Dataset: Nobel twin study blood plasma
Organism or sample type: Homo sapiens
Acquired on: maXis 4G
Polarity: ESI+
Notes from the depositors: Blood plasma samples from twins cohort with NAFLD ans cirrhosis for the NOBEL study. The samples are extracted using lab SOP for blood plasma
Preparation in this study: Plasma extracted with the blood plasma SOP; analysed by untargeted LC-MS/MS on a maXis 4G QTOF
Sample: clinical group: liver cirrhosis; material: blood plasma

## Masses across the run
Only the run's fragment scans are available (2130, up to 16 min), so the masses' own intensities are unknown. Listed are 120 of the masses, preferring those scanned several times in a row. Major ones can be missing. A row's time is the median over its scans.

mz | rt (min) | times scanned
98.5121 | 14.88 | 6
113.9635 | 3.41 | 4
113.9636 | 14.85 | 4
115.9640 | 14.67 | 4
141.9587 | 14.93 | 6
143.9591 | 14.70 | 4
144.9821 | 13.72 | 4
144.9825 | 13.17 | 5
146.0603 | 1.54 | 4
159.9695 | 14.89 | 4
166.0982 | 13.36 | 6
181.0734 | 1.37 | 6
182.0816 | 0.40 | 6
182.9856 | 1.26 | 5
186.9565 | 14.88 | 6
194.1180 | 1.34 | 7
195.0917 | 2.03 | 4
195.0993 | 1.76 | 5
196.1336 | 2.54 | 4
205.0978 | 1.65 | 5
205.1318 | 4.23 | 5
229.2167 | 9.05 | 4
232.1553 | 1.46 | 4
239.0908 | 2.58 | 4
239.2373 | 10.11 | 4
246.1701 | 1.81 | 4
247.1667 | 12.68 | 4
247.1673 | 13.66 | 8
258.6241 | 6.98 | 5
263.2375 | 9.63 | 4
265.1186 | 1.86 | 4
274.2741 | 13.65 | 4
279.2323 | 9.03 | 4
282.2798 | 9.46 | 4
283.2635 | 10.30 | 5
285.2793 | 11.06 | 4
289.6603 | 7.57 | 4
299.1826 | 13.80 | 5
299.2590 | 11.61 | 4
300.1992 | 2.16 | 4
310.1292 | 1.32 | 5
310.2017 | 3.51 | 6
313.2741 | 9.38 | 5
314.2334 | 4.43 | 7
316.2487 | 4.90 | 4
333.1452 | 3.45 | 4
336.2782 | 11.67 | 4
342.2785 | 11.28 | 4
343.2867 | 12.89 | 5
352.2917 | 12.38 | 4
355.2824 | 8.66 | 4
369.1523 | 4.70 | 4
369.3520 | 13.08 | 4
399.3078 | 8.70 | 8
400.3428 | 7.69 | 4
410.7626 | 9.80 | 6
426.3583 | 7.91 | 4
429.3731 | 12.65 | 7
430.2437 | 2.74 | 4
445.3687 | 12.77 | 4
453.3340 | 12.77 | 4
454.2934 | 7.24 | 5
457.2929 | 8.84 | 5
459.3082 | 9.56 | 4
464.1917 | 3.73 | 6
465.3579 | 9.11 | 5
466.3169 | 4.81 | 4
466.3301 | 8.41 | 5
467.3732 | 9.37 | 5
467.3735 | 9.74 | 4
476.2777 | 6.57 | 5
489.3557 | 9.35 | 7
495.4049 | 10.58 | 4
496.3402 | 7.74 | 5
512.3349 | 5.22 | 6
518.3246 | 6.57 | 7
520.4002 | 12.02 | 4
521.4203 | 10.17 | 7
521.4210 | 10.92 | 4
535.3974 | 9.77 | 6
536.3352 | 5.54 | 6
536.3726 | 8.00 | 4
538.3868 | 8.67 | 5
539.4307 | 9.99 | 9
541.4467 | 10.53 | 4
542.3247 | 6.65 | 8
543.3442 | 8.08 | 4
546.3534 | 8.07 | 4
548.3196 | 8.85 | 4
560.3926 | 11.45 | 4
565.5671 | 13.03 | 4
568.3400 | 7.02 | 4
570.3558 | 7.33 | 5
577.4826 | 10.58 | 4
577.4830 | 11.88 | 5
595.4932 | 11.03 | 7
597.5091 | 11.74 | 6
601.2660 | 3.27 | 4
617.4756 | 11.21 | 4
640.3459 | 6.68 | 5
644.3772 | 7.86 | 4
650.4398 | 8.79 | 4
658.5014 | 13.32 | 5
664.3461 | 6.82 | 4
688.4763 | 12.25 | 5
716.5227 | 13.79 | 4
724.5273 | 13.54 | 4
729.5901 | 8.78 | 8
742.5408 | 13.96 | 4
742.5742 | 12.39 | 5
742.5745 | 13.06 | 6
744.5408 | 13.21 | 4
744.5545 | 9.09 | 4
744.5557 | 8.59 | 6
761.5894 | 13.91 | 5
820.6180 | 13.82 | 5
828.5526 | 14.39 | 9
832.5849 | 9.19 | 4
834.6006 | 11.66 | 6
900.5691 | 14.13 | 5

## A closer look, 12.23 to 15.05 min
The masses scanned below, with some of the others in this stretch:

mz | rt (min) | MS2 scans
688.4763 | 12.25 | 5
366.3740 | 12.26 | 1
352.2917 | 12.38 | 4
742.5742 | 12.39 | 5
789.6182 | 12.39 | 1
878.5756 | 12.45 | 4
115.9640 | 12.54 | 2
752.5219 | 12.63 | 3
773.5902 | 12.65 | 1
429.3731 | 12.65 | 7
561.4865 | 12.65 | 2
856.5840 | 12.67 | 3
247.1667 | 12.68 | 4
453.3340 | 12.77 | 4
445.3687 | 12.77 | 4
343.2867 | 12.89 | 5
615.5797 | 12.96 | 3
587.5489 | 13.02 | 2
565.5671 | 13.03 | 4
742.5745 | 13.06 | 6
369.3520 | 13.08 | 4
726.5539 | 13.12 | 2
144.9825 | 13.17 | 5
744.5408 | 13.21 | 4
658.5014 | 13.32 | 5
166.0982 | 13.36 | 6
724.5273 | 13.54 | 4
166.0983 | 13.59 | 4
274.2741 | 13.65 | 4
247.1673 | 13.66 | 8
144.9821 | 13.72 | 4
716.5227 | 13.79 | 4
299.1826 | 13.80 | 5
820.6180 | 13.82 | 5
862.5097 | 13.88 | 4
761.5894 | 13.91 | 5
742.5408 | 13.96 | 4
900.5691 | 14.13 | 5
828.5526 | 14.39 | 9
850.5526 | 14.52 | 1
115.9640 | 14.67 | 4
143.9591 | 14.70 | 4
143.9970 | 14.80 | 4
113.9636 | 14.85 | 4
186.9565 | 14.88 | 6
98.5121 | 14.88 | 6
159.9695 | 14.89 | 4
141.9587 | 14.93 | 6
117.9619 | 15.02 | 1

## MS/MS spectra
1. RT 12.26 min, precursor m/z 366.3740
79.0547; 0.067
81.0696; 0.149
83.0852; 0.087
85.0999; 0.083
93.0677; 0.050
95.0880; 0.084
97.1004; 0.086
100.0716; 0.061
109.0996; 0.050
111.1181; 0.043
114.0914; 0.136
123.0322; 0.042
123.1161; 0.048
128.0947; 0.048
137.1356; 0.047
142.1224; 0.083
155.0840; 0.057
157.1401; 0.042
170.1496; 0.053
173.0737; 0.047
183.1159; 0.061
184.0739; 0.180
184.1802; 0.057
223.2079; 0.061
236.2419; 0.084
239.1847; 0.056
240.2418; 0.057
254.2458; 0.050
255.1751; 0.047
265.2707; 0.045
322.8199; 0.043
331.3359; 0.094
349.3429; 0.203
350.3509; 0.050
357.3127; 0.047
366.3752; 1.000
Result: Losses from the precursor: H2O + NH3 to 331.3359. Small ions: 123.1161 C9H15+, 114.0914 C6H12NO+, 97.1004 C7H13+, 83.0852 C6H11+, 81.0696 C6H9+, 79.0547 C6H7+. Formula: undetermined. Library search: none.

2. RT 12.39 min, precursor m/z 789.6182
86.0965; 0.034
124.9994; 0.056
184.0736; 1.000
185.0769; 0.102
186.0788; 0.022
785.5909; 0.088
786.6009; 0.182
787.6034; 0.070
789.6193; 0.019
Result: Likely the lipid PC 36:1 (C44H86NO8P, [M+H]+). What was isolated is the M+1 isotope of that ion.

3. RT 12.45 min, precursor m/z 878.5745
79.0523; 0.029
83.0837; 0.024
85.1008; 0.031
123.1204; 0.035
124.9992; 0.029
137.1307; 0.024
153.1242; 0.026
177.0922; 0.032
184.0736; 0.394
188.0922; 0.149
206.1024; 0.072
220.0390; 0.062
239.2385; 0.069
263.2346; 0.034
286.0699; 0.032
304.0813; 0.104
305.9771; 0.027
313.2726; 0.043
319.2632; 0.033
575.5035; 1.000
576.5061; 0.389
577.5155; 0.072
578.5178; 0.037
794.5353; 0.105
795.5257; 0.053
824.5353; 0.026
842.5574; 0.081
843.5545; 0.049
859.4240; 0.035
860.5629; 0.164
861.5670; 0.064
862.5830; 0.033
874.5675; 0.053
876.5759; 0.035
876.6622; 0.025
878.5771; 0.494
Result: Tentatively CCCCCC=CCC=CCCCCCCCC(=O)OC(COC(=O)CCCCCCCCCCCCCCC)COP(=O)(O)OCCNCC1(O)OCC(O)C(O)C1O or a related isomer (C45H84NO13P, [M+H]+).
Peak assignments: 878.5771 C45H85NO13P+ (precursor) | 860.5629 C45H83NO12P+ (H2O lost) | 842.5574 C45H81NO11P+ (2 H2O lost) | 794.5353 C44H77NO9P+ | 575.5035 C37H67O4+ | 313.2726 C19H37O3+ | 304.0813 C15H14NO6+ | 206.1024 C8H16NO5+ | 188.0922 C8H14NO4+ | 184.0736 C5H15NO4P+

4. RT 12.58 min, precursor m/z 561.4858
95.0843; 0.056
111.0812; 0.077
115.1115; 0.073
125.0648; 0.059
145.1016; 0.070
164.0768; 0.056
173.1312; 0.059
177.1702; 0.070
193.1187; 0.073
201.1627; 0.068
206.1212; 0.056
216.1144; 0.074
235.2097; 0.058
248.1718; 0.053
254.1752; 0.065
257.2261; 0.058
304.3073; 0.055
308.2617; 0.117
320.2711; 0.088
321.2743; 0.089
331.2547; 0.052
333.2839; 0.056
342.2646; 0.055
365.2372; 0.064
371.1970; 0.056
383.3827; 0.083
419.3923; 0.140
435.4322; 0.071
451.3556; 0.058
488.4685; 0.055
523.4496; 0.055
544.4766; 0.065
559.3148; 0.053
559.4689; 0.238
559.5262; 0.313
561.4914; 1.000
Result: Ion formula probably C36H65O4+. This scan alone may not settle the call.

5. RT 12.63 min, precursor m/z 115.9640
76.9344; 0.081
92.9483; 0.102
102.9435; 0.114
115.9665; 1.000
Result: Likely inorganic or metal-containing ion. This scan alone may not settle the call.

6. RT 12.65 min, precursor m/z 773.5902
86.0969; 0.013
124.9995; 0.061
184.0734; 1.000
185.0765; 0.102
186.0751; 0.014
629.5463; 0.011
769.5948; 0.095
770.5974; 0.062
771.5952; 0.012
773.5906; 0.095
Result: Ion formula probably C43H83NO8P+.

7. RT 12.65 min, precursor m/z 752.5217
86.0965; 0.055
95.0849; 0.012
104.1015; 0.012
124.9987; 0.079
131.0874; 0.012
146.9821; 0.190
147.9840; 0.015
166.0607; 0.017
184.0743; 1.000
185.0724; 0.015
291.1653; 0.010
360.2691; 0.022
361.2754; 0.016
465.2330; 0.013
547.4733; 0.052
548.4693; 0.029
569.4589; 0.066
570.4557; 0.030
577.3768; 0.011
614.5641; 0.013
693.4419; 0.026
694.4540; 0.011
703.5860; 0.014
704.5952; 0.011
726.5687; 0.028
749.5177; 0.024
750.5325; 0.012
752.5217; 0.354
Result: Tentatively the lipid PC 34:5 (C42H74NO8P, [M+H]+). This scan alone may not settle the call.
Peak assignments: 752.5217 C42H75NO8P+ (precursor) | 547.4733 C35H63O4+ | 184.0743 C5H15NO4P+ | 86.0965 C5H12N+

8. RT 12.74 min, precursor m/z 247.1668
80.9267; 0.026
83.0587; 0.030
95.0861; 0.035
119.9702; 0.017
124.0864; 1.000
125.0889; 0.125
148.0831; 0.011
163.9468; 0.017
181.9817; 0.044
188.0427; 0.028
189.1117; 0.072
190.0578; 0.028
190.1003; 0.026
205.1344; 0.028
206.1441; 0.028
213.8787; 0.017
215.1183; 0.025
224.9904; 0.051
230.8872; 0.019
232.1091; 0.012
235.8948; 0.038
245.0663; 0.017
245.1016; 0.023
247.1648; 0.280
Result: Ion formula C12H19N6+; adduct and structure open. This scan alone may not settle the call.
Peak assignments: 247.1648 C12H19N6+ (precursor) | 124.0864 C6H10N3+ (C6H9N3 lost)

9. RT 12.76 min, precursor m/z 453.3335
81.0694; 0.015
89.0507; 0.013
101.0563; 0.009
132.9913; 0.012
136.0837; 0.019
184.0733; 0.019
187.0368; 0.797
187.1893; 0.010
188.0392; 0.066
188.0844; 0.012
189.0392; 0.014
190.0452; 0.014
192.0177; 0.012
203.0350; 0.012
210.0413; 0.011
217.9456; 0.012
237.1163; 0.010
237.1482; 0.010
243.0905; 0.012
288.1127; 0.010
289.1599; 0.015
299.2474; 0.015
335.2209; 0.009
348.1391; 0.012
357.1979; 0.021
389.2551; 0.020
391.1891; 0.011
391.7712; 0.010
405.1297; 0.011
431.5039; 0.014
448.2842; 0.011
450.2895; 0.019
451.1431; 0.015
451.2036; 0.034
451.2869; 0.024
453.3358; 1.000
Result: Candidate ion formulas, none certain: C23H50O6P+ 0.34. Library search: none.

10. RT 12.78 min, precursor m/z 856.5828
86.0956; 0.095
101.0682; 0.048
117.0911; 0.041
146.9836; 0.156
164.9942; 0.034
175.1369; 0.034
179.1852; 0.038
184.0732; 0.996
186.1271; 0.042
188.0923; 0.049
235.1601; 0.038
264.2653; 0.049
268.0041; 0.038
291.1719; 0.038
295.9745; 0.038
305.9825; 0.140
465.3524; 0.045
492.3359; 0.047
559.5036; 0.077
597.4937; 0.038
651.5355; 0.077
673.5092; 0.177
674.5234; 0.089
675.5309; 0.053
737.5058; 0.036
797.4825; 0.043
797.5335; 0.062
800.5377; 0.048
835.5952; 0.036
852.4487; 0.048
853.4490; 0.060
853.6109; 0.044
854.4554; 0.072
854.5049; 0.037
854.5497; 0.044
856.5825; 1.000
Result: Ion C50H83NO8P+, likely [M+H]+ of C50H82NO8P; structure open. This scan alone may not settle the call.
Peak assignments: 856.5825 C50H83NO8P+ (precursor) | 675.5309 C38H76O7P+ (C12H7NO lost) | 465.3524 C35H45+ | 188.0923 C8H14NO4+ | 186.1271 C13H16N+ | 184.0732 C5H15NO4P+ | 146.9836 C4H4O4P+ | 117.0911 C6H13O2+ | 86.0956 C5H12N+

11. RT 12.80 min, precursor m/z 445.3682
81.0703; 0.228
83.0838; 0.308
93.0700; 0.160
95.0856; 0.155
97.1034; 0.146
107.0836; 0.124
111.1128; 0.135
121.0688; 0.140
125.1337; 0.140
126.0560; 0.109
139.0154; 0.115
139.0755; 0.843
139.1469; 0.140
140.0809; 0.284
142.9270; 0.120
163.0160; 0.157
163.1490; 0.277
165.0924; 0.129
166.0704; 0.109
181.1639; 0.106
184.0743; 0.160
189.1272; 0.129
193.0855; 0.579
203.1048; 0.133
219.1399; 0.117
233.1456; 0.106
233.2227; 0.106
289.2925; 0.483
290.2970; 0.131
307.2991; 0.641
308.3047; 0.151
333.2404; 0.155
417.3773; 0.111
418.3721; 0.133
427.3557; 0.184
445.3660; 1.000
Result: Ion formula C29H49O3+; adduct and structure open.

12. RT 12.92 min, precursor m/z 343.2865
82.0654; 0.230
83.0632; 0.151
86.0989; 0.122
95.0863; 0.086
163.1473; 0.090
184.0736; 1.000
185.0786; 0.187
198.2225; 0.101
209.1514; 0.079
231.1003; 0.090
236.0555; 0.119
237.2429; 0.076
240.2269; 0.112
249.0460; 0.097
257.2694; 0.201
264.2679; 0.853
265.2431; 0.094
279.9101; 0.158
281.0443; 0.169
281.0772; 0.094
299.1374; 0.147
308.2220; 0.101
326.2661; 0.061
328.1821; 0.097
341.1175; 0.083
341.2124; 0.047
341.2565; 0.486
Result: Small ions: 95.0863 C7H11+, 82.0654 C5H8N+. Formula: undetermined. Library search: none.

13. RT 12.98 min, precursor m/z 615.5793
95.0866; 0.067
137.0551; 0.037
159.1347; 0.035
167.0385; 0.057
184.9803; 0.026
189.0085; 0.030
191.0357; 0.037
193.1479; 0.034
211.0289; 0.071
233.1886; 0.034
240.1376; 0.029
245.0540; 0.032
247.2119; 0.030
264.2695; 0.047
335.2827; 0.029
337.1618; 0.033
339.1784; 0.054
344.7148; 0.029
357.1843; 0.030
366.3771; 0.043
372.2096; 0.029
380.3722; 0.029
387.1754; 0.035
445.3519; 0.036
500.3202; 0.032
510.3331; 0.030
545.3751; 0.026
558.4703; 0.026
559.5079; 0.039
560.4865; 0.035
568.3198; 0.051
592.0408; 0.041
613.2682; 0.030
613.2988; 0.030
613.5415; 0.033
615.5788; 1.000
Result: Ion formula C38H76N2NaO2+; adduct and structure open. This ion alone may not settle the call.

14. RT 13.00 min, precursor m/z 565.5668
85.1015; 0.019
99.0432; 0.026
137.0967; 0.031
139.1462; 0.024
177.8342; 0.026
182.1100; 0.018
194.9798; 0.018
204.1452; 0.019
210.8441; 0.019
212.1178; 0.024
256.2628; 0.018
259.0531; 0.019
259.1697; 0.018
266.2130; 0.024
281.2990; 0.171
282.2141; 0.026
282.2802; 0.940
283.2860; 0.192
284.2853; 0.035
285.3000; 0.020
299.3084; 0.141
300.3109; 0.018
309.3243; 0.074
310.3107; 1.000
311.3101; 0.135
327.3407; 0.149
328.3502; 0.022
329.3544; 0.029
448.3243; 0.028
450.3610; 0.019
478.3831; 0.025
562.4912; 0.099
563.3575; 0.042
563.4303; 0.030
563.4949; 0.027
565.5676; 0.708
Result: Likely N-[2-(hexadecanoylamino)ethyl]octadecanamide, CCCCCCCCCCCCCCCCCC(=O)NCCNC(=O)CCCCCCCCCCCCCCC or a close isomer (C36H72N2O2, [M+H]+). This scan alone may not settle the call.
Peak assignments: 565.5676 C36H73N2O2+ (precursor) | 310.3107 C20H40NO+ | 282.2802 C18H36NO+

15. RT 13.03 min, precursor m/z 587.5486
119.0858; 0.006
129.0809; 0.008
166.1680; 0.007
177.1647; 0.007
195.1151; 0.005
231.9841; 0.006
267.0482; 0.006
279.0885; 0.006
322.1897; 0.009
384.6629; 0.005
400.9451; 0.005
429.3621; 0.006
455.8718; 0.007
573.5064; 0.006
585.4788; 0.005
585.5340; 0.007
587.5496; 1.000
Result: Comes out with scan 14, and together they fit one molecule, C36H72N2O2, as [M+H]+ there and [M+Na]+ here. That would make the ion C36H72N2NaO2+.

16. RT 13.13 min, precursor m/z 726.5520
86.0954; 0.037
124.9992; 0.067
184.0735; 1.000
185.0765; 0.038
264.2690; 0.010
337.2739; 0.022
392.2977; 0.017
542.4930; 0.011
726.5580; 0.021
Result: Ion formula probably C40H77N3O6P+.
Peak assignments: 726.5580 C40H77N3O6P+ (precursor) | 184.0735 C5H15NO4P+ | 124.9992 C2H6O4P+

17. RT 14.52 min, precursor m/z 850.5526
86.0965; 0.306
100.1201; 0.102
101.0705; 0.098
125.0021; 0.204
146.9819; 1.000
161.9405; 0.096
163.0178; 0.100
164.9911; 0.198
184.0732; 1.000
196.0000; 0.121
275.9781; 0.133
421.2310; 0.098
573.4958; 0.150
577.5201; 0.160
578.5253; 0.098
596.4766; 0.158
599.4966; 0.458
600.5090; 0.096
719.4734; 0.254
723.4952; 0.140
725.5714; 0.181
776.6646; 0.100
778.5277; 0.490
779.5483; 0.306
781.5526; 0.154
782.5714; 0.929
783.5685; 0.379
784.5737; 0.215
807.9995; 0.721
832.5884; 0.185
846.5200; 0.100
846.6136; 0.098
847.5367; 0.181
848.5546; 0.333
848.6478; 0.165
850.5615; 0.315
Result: Small ions: 101.0705 C4H9N2O+, 86.0965 C5H12N+. Formula: undetermined. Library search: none.

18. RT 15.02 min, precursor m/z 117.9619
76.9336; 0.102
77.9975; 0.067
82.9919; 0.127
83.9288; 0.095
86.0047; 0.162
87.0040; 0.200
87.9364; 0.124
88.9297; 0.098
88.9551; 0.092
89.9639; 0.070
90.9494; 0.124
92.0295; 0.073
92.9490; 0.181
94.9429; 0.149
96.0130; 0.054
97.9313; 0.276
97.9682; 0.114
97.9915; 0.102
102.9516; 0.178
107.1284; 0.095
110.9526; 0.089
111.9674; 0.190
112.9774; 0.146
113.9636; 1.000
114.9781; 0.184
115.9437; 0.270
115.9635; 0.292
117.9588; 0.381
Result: Likely inorganic or metal-containing ion.

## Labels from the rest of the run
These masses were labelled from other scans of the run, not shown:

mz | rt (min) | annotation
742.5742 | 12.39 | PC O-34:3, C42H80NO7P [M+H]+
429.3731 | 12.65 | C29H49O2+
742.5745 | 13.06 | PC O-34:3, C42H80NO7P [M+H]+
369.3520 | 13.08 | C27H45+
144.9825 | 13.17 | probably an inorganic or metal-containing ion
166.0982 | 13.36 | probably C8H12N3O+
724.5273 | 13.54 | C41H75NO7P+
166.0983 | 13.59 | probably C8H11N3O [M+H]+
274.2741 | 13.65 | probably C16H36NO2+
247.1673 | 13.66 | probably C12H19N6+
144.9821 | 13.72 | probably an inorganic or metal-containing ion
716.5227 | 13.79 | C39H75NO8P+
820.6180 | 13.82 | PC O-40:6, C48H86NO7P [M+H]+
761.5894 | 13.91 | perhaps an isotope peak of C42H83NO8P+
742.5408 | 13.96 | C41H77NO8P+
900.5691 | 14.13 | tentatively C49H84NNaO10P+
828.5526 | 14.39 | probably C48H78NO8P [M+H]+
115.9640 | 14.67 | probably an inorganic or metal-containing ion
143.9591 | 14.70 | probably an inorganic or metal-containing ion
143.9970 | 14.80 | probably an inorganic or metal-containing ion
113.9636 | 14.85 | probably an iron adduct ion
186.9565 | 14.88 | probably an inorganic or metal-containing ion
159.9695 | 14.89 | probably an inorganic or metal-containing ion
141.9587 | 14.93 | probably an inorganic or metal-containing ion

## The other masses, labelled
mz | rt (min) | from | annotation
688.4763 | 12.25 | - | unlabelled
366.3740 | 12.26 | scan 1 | unlabelled
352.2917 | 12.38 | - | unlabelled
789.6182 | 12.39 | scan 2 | perhaps an isotope peak of C44H87NO8P+
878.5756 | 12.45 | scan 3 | tentatively CCCCCC=CCC=CCCCCCCCC(=O)OC(COC(=O)CCCCCCCCCCCCCCC)COP(=O)(O)OCCNCC1(O)OCC(O)C(O)C1O or an isomer, C45H84NO13P [M+H]+
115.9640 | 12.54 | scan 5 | probably an inorganic or metal-containing ion
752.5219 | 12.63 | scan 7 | tentatively PC 34:5, C42H74NO8P [M+H]+
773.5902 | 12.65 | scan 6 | perhaps an isotope peak of C43H83NO8P+
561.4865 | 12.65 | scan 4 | tentatively C36H65O4+
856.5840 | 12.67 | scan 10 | probably C50H82NO8P [M+H]+
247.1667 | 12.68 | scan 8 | probably C12H19N6+
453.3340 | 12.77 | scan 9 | unlabelled
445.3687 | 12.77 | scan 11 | probably C29H49O3+
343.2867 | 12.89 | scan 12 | unlabelled
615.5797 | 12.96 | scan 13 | probably C38H76N2NaO2+
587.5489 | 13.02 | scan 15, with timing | probably [M+Na]+ of the molecule that gives 565.5671 (likely N-[2-(hexadecanoylamino)ethyl]octadecanamide or an isomer), usually a lab contaminant
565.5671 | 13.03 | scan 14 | likely N-[2-(hexadecanoylamino)ethyl]octadecanamide or an isomer, C36H72N2O2 [M+H]+, usually a lab contaminant
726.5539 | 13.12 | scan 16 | tentatively C40H77N3O6P+
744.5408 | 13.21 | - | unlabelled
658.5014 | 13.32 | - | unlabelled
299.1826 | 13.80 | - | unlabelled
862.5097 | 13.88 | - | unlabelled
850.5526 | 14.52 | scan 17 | unlabelled
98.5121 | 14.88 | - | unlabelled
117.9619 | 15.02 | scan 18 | probably an inorganic or metal-containing ion

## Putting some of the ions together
- At 13.03 min, 2 masses probably come from one molecule, likely N-[2-(hexadecanoylamino)ethyl]octadecanamide or an isomer (C36H72N2O2), usually a lab contaminant: 565.5671 [M+H]+ and 587.5489 [M+Na]+.